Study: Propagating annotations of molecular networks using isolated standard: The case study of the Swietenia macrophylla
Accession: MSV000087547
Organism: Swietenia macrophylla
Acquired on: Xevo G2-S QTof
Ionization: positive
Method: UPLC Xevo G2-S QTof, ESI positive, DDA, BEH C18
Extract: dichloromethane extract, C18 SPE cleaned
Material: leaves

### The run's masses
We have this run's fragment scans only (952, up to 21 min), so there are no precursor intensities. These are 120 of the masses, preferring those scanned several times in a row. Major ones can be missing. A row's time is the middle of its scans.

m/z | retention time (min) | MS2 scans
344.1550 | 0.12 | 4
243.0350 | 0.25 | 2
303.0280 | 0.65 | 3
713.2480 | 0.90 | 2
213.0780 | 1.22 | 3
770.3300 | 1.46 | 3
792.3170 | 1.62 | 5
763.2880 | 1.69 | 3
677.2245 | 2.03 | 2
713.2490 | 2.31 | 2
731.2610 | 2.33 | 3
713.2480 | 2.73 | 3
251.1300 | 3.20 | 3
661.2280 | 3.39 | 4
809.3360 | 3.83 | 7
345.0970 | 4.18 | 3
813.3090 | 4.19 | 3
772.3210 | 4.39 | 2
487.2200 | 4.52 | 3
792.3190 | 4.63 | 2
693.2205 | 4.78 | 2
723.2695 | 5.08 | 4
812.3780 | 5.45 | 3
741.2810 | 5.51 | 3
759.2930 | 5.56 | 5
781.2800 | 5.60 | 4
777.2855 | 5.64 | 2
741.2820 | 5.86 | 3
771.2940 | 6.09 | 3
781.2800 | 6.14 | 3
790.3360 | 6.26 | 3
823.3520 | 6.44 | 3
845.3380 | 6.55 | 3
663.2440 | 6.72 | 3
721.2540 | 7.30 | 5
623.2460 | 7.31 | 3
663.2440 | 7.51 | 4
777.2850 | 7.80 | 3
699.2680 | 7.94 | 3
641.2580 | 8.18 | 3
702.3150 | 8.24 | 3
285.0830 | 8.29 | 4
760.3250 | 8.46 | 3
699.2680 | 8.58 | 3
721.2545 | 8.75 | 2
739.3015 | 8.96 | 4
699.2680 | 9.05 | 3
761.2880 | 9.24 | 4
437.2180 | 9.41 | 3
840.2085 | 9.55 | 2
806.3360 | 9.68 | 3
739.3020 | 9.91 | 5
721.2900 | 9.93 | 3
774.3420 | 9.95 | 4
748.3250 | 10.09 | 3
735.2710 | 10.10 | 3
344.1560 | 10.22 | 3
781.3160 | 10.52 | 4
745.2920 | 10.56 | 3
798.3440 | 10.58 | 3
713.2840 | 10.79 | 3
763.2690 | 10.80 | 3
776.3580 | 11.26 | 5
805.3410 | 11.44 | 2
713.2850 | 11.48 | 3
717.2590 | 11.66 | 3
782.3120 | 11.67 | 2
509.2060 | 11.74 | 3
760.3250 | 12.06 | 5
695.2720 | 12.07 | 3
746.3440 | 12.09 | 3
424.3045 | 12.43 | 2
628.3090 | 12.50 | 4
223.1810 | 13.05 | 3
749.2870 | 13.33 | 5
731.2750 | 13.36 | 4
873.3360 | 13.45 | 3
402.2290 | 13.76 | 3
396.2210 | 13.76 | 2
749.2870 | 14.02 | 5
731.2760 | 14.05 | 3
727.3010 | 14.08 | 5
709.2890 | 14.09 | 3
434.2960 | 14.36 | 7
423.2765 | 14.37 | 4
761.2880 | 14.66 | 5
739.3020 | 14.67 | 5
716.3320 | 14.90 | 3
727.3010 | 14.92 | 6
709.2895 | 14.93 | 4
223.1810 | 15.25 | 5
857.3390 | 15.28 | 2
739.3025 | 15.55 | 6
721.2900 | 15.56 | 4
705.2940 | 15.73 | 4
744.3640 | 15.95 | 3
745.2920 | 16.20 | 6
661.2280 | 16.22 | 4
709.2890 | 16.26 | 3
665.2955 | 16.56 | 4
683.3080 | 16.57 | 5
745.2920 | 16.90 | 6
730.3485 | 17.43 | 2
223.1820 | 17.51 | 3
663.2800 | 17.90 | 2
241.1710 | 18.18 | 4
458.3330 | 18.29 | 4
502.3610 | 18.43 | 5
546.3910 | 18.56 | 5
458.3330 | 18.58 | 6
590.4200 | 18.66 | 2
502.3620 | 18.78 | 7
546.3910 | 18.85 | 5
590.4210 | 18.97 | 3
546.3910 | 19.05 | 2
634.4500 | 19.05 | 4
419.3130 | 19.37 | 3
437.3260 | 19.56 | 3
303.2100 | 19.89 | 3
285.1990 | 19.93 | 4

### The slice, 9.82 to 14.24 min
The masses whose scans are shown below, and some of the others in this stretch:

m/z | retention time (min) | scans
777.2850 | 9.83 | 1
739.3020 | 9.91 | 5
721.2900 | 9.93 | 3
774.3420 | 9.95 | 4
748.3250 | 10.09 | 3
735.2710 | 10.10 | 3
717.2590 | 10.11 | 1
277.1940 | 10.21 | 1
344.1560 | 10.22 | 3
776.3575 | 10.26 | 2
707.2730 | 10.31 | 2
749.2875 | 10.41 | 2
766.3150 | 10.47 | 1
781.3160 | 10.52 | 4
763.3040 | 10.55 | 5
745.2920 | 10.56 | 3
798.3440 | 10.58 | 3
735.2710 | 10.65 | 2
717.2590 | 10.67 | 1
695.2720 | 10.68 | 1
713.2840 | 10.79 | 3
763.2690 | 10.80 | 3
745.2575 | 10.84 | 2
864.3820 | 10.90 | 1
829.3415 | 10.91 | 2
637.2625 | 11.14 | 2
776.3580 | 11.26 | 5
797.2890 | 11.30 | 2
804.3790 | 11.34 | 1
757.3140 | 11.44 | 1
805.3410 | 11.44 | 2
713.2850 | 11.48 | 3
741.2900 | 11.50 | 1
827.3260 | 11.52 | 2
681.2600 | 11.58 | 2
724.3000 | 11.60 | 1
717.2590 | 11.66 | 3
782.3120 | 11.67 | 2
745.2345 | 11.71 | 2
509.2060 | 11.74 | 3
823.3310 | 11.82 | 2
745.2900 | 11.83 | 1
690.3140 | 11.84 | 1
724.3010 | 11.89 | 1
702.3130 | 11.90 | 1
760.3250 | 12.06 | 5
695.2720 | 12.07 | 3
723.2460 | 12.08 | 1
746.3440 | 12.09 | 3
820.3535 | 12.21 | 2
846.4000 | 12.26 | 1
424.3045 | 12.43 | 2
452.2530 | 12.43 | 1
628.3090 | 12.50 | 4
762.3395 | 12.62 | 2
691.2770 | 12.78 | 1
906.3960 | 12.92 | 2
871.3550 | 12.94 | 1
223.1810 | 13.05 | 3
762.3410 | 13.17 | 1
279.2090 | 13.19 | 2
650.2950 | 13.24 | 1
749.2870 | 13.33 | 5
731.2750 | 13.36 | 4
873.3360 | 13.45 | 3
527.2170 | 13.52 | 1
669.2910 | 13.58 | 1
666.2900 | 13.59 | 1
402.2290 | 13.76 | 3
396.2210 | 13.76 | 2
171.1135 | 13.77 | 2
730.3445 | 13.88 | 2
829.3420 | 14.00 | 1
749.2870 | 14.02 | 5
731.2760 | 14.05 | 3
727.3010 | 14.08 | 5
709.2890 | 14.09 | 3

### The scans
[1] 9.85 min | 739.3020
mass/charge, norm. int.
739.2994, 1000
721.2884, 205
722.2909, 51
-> Ion formula probably C39H47O14+.

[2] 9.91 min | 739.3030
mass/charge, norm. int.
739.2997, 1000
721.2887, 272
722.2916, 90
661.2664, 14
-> Ion formula probably C39H47O14+.

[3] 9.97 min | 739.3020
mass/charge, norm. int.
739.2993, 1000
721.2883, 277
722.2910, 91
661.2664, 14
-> Ion formula probably C39H47O14+.

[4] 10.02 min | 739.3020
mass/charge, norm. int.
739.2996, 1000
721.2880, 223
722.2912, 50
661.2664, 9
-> Ion formula probably C39H47O14+.

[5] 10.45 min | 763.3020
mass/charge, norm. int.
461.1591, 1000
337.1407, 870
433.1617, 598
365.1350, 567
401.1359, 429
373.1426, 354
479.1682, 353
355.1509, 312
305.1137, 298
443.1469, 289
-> Ion formula probably C41H47O14+. This scan alone may not settle the call.

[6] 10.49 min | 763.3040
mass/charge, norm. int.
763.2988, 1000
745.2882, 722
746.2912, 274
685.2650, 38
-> Ion formula probably C41H47O14+.

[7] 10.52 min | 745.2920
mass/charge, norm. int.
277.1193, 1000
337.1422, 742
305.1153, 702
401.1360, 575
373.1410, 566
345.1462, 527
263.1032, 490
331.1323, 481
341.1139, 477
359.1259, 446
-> Ion formula probably C41H45O13+. This ion alone may not settle the call.

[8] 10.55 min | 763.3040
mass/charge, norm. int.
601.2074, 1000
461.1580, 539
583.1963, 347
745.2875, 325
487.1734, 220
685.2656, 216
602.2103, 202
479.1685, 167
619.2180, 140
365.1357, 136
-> [M+H]+ of C41H46O14; probably CCC(C)C12OC3C4(O1)C1=CC(=O)OC(c5ccoc5)C1(C)CCC4(O2)C1(C)C(C(OC(C)=O)C(=O)OC)C2(C)CC1(O)C3(O)C2OC(=O)c1ccccc1 or a near isomer. This scan alone may not settle the call.
Chance of each structure for C41H46O14 [M+H]+:
- 0.42 CCC(C)C12OC3C4(O1)C1=CC(=O)OC(c5ccoc5)C1(C)CCC4(O2)C1(C)C(C(OC(C)=O)C(=O)OC)C2(C)CC1(O)C3(O)C2OC(=O)c1ccccc1
- 0.20 CCC(C)C12OC3C4(O1)C1=CC(=O)OC(c5ccoc5)C1(C)C(OC(C)=O)CC4(O2)C1(C)C(CC(=O)OC)C2(C)CC1(O)C3(O)C2OC(=O)c1ccccc1
- 0.38 other
Peak assignments:
- m/z 745.2875 C41H45O13+
- m/z 685.2656 C39H41O11+
- m/z 619.2180 C34H35O11+
- m/z 601.2074 C34H33O10+
- m/z 583.1963 C34H31O9+

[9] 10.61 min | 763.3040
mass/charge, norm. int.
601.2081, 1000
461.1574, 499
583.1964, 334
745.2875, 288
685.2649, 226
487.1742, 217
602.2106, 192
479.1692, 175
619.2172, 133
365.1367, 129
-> Tentatively CCC(C)C12OC3C4(O1)C1=CC(=O)OC(c5ccoc5)C1(C)CCC4(O2)C1(C)C(C(OC(C)=O)C(=O)OC)C2(C)CC1(O)C3(O)C2OC(=O)c1ccccc1 or a related isomer (C41H46O14, [M+H]+). This scan alone may not settle the call.
Chance of each structure for C41H46O14 [M+H]+:
- 0.37 CCC(C)C12OC3C4(O1)C1=CC(=O)OC(c5ccoc5)C1(C)CCC4(O2)C1(C)C(C(OC(C)=O)C(=O)OC)C2(C)CC1(O)C3(O)C2OC(=O)c1ccccc1
- 0.18 CCC(C)C12OC3C4(O1)C1=CC(=O)OC(c5ccoc5)C1(C)C(OC(C)=O)CC4(O2)C1(C)C(CC(=O)OC)C2(C)CC1(O)C3(O)C2OC(=O)c1ccccc1
- 0.45 other
Peak assignments:
- m/z 745.2875 C41H45O13+
- m/z 685.2649 C39H41O11+
- m/z 619.2172 C34H35O11+
- m/z 601.2081 C34H33O10+
- m/z 583.1964 C34H31O9+
- m/z 487.1742 C29H27O7+
- m/z 479.1692 C27H27O8+

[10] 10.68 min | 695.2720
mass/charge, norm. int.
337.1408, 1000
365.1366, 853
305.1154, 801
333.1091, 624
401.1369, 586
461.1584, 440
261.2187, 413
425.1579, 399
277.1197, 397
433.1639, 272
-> Ion formula C37H43O13+; adduct and structure open. This ion alone may not settle the call.

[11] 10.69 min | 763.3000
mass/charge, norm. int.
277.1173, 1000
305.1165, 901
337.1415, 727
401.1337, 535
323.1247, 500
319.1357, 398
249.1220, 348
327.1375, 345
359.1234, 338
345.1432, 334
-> Ion formula probably C41H47O14+. This scan alone may not settle the call.

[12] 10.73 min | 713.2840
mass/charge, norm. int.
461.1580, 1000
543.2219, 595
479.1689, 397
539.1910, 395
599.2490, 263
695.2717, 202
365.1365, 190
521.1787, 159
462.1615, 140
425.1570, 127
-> C37H45O14+; most likely C37H44O14 as [M+H]+. No structure assigned. Class: Prenol lipids.
Peak assignments:
- m/z 695.2717 C37H43O13+
- m/z 599.2490 C32H39O11+
- m/z 543.2219 C29H35O10+
- m/z 539.1910 C29H31O10+
- m/z 479.1689 C27H27O8+

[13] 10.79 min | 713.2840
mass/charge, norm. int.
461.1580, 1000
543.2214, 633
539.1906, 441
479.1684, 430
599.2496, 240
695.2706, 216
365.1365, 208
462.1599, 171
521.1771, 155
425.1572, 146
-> C37H45O14+; most likely C37H44O14 as [M+H]+. No structure assigned.

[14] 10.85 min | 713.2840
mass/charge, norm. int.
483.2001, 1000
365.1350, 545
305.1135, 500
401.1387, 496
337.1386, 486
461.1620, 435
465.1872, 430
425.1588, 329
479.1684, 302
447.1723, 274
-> Ion formula C37H45O14+; adduct and structure open. This scan alone may not settle the call.

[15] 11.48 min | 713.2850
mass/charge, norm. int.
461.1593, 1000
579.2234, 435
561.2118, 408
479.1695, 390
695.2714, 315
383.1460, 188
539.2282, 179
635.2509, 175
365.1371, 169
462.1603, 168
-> Ion formula probably C37H45O14+.
Peak assignments:
- m/z 695.2714 C37H43O13+
- m/z 579.2234 C32H35O10+
- m/z 561.2118 C32H33O9+
- m/z 539.2282 C30H35O9+
- m/z 479.1695 C27H27O8+
- m/z 461.1593 C27H25O7+

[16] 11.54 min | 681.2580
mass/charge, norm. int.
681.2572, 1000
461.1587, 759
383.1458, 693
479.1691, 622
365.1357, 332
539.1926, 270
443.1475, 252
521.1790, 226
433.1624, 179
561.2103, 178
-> Ion formula C36H41O13+; adduct and structure open.
Peak assignments:
- m/z 681.2572 precursor
- m/z 561.2103 C32H33O9+
- m/z 539.1926 C29H31O10+
- m/z 479.1691 C27H27O8+
- m/z 461.1587 C27H25O7+

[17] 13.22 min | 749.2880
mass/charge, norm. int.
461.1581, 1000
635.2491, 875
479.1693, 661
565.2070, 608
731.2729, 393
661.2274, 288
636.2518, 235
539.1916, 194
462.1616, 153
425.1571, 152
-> Ion formula probably C40H45O14+. This scan alone may not settle the call.

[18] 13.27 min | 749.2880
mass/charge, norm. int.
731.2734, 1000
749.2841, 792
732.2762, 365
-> Ion formula probably C40H45O14+.

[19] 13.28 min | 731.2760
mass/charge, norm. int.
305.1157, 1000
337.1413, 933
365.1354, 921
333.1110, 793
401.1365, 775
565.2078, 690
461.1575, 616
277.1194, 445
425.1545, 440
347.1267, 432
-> Ion formula probably C40H43O13+. This ion alone may not settle the call.

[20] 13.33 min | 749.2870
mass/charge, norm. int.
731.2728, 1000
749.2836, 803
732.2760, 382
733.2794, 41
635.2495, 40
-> Ion formula probably C40H45O14+.

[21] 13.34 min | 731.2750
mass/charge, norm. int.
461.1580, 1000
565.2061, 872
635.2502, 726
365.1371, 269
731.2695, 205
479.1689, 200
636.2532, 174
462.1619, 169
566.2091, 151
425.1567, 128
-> Ion formula probably C40H43O13+. This ion alone may not settle the call.

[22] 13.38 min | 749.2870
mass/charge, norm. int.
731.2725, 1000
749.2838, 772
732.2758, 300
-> Ion formula probably C40H45O14+.

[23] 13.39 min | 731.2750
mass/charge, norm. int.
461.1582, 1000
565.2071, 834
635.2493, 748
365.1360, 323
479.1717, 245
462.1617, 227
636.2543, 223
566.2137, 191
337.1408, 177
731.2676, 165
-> Ion formula probably C40H43O13+. This ion alone may not settle the call.
Peak assignments:
- m/z 731.2676 precursor
- m/z 635.2493 C35H39O11+
- m/z 566.2137 C31H34O10+•
- m/z 565.2071 C31H33O10+
- m/z 461.1582 C27H25O7+

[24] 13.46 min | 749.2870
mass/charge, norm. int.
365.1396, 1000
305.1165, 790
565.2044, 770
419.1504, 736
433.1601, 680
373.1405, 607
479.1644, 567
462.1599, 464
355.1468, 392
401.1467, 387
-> Ion formula probably C40H45O14+. This scan alone may not settle the call.

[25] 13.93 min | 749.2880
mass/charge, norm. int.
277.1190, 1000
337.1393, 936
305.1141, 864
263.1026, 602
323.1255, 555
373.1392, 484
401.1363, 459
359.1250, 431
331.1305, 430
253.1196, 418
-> Ion formula probably C40H45O14+. This scan alone may not settle the call. Some main peaks are unassigned, so the spectrum may be mixed.

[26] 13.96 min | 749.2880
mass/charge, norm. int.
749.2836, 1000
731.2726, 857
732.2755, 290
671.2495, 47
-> Ion formula probably C40H45O14+.

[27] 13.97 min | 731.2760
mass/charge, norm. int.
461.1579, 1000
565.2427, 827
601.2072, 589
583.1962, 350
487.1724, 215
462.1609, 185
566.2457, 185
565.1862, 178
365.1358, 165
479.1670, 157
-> Ion formula probably C40H43O13+. This ion alone may not settle the call.

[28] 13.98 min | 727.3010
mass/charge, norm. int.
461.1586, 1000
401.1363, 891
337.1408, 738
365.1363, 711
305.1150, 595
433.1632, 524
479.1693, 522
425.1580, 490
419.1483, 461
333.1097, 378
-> Ion formula probably C38H47O14+. This scan alone may not settle the call.

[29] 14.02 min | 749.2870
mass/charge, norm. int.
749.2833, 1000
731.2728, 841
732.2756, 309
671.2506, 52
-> Ion formula probably C40H45O14+.

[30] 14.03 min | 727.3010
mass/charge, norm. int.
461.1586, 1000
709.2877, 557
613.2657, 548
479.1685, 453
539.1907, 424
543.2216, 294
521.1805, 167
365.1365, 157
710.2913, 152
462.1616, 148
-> Tentatively CC=C(C)C(=O)OC1C2(C)CC3(O)C1(O)C1OC4(C(C)C)OC15C1=CC(=O)OC(c6ccoc6)C1(C)CCC5(O4)C3(C)C2C(OC(C)=O)C(=O)OC or a related isomer (C38H46O14, [M+H]+). Class: Prenol lipids.
Peak assignments:
- m/z 613.2657 C33H41O11+
- m/z 543.2216 C29H35O10+
- m/z 539.1907 C29H31O10+
- m/z 521.1805 C29H29O9+
- m/z 461.1586 C27H25O7+

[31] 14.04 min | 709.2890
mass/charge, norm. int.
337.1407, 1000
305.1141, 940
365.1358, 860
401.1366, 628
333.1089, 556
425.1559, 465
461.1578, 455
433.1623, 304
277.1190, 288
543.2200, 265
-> Ion formula probably C38H45O13+. This ion alone may not settle the call.

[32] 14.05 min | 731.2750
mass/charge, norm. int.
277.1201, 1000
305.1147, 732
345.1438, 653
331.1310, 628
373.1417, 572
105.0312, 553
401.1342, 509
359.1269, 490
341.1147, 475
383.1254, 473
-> Ion formula probably C40H43O13+. This ion alone may not settle the call.

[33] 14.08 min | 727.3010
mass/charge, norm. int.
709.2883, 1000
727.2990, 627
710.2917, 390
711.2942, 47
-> Ion formula probably C38H47O14+.

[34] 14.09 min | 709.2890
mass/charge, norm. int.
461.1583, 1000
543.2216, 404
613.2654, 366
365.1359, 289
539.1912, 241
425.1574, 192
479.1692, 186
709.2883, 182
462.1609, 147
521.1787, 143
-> Ion formula probably C38H45O13+. This ion alone may not settle the call.
Peak assignments:
- m/z 709.2883 precursor
- m/z 613.2654 C33H41O11+
- m/z 543.2216 C29H35O10+
- m/z 539.1912 C29H31O10+
- m/z 479.1692 C27H27O8+
- m/z 461.1583 C27H25O7+

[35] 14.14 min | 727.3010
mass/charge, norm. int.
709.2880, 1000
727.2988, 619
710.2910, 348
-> Ion formula probably C38H47O14+.

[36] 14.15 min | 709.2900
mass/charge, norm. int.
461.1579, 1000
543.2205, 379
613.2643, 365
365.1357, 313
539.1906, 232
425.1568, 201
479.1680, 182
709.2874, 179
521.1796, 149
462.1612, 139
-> Ion formula probably C38H45O13+. This ion alone may not settle the call.

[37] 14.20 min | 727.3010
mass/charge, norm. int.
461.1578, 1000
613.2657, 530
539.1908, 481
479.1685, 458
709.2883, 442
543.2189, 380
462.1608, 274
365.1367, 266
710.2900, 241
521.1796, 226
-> Ion formula probably C38H47O14+.

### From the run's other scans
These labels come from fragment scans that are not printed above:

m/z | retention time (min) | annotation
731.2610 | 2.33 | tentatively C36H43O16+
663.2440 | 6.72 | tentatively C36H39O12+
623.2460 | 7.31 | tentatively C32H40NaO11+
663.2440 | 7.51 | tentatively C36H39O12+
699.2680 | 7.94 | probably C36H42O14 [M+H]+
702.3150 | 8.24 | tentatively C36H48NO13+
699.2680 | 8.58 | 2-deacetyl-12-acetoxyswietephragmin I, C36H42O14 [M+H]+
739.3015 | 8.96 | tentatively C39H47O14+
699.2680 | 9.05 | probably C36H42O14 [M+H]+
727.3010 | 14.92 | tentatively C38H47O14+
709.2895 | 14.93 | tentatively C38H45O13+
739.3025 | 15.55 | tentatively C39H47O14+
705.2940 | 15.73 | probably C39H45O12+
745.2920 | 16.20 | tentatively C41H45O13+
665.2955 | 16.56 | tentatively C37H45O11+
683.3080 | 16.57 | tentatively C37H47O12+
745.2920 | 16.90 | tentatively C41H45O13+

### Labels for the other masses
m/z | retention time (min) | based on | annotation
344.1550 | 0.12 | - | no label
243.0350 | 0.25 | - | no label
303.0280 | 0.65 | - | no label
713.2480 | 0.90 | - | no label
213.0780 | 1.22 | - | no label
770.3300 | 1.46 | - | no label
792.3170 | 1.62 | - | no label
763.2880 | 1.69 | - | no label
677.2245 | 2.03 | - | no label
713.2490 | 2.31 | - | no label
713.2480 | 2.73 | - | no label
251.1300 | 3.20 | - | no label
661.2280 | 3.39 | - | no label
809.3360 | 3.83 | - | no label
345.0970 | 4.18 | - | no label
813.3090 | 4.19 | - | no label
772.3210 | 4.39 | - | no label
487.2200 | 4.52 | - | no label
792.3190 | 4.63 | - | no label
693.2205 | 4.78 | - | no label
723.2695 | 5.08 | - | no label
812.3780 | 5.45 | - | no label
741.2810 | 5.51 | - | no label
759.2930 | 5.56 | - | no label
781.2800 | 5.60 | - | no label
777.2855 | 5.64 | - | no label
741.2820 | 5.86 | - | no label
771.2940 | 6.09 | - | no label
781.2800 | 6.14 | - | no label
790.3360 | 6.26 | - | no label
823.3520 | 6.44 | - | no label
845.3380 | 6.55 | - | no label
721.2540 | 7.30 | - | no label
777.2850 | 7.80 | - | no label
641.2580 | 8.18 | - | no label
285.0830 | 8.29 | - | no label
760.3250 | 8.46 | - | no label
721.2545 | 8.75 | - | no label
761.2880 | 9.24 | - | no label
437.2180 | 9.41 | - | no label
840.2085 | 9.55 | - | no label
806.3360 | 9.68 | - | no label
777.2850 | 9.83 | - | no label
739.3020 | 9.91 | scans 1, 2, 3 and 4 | tentatively C39H47O14+
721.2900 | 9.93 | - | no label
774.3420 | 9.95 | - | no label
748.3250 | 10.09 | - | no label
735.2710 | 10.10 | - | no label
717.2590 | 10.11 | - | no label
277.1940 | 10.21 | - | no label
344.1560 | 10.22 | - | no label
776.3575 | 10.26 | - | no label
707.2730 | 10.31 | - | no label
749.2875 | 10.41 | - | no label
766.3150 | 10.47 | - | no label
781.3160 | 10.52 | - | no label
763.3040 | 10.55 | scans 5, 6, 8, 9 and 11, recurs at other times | likely CCC(C)C12OC3C4(O1)C1=CC(=O)OC(c5ccoc5)C1(C)CCC4(O2)C1(C)C(C(OC(C)=O)C(=O)OC)C2(C)CC1(O)C3(O)C2OC(=O)c1ccccc1 or an isomer, C41H46O14 [M+H]+ (perhaps background, or a peak's tail)
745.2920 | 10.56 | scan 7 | tentatively C41H45O13+
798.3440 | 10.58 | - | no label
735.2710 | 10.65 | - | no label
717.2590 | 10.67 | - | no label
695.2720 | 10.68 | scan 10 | probably C37H43O13+
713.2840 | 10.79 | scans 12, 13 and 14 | probably C37H44O14 [M+H]+
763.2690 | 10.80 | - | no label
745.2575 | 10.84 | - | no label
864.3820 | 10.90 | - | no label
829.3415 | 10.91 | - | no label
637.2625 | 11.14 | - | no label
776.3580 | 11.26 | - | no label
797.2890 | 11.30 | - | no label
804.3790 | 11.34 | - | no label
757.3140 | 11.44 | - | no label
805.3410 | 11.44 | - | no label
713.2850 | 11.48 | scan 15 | tentatively C37H45O14+
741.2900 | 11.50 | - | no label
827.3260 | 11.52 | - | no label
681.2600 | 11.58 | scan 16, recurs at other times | C36H41O13+ (perhaps background, or a peak's tail)
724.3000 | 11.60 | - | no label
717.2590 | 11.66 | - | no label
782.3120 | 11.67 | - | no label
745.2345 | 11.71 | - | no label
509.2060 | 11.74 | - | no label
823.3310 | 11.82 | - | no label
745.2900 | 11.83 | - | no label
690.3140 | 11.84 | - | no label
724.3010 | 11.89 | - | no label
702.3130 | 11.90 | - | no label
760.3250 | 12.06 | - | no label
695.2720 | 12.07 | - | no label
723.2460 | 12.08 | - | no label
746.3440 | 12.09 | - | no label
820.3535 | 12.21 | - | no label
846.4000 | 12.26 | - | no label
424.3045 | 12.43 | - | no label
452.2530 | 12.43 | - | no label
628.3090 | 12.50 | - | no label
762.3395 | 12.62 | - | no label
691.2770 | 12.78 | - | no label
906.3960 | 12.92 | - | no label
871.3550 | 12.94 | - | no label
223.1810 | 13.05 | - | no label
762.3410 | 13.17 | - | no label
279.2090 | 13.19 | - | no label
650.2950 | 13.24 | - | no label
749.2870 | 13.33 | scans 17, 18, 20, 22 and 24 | tentatively C40H45O14+
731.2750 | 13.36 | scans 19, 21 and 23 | tentatively C40H43O13+
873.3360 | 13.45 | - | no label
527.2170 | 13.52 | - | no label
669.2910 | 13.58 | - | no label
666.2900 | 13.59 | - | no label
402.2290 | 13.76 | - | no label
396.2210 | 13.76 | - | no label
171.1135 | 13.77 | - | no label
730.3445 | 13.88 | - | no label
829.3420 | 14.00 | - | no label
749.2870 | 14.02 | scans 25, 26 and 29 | tentatively C40H45O14+ (the spectrum may be mixed)
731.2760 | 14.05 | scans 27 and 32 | tentatively C40H43O13+
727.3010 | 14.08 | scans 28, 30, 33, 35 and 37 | tentatively CC=C(C)C(=O)OC1C2(C)CC3(O)C1(O)C1OC4(C(C)C)OC15C1=CC(=O)OC(c6ccoc6)C1(C)CCC5(O4)C3(C)C2C(OC(C)=O)C(=O)OC or an isomer, C38H46O14 [M+H]+
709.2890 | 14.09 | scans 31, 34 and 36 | tentatively C38H45O13+
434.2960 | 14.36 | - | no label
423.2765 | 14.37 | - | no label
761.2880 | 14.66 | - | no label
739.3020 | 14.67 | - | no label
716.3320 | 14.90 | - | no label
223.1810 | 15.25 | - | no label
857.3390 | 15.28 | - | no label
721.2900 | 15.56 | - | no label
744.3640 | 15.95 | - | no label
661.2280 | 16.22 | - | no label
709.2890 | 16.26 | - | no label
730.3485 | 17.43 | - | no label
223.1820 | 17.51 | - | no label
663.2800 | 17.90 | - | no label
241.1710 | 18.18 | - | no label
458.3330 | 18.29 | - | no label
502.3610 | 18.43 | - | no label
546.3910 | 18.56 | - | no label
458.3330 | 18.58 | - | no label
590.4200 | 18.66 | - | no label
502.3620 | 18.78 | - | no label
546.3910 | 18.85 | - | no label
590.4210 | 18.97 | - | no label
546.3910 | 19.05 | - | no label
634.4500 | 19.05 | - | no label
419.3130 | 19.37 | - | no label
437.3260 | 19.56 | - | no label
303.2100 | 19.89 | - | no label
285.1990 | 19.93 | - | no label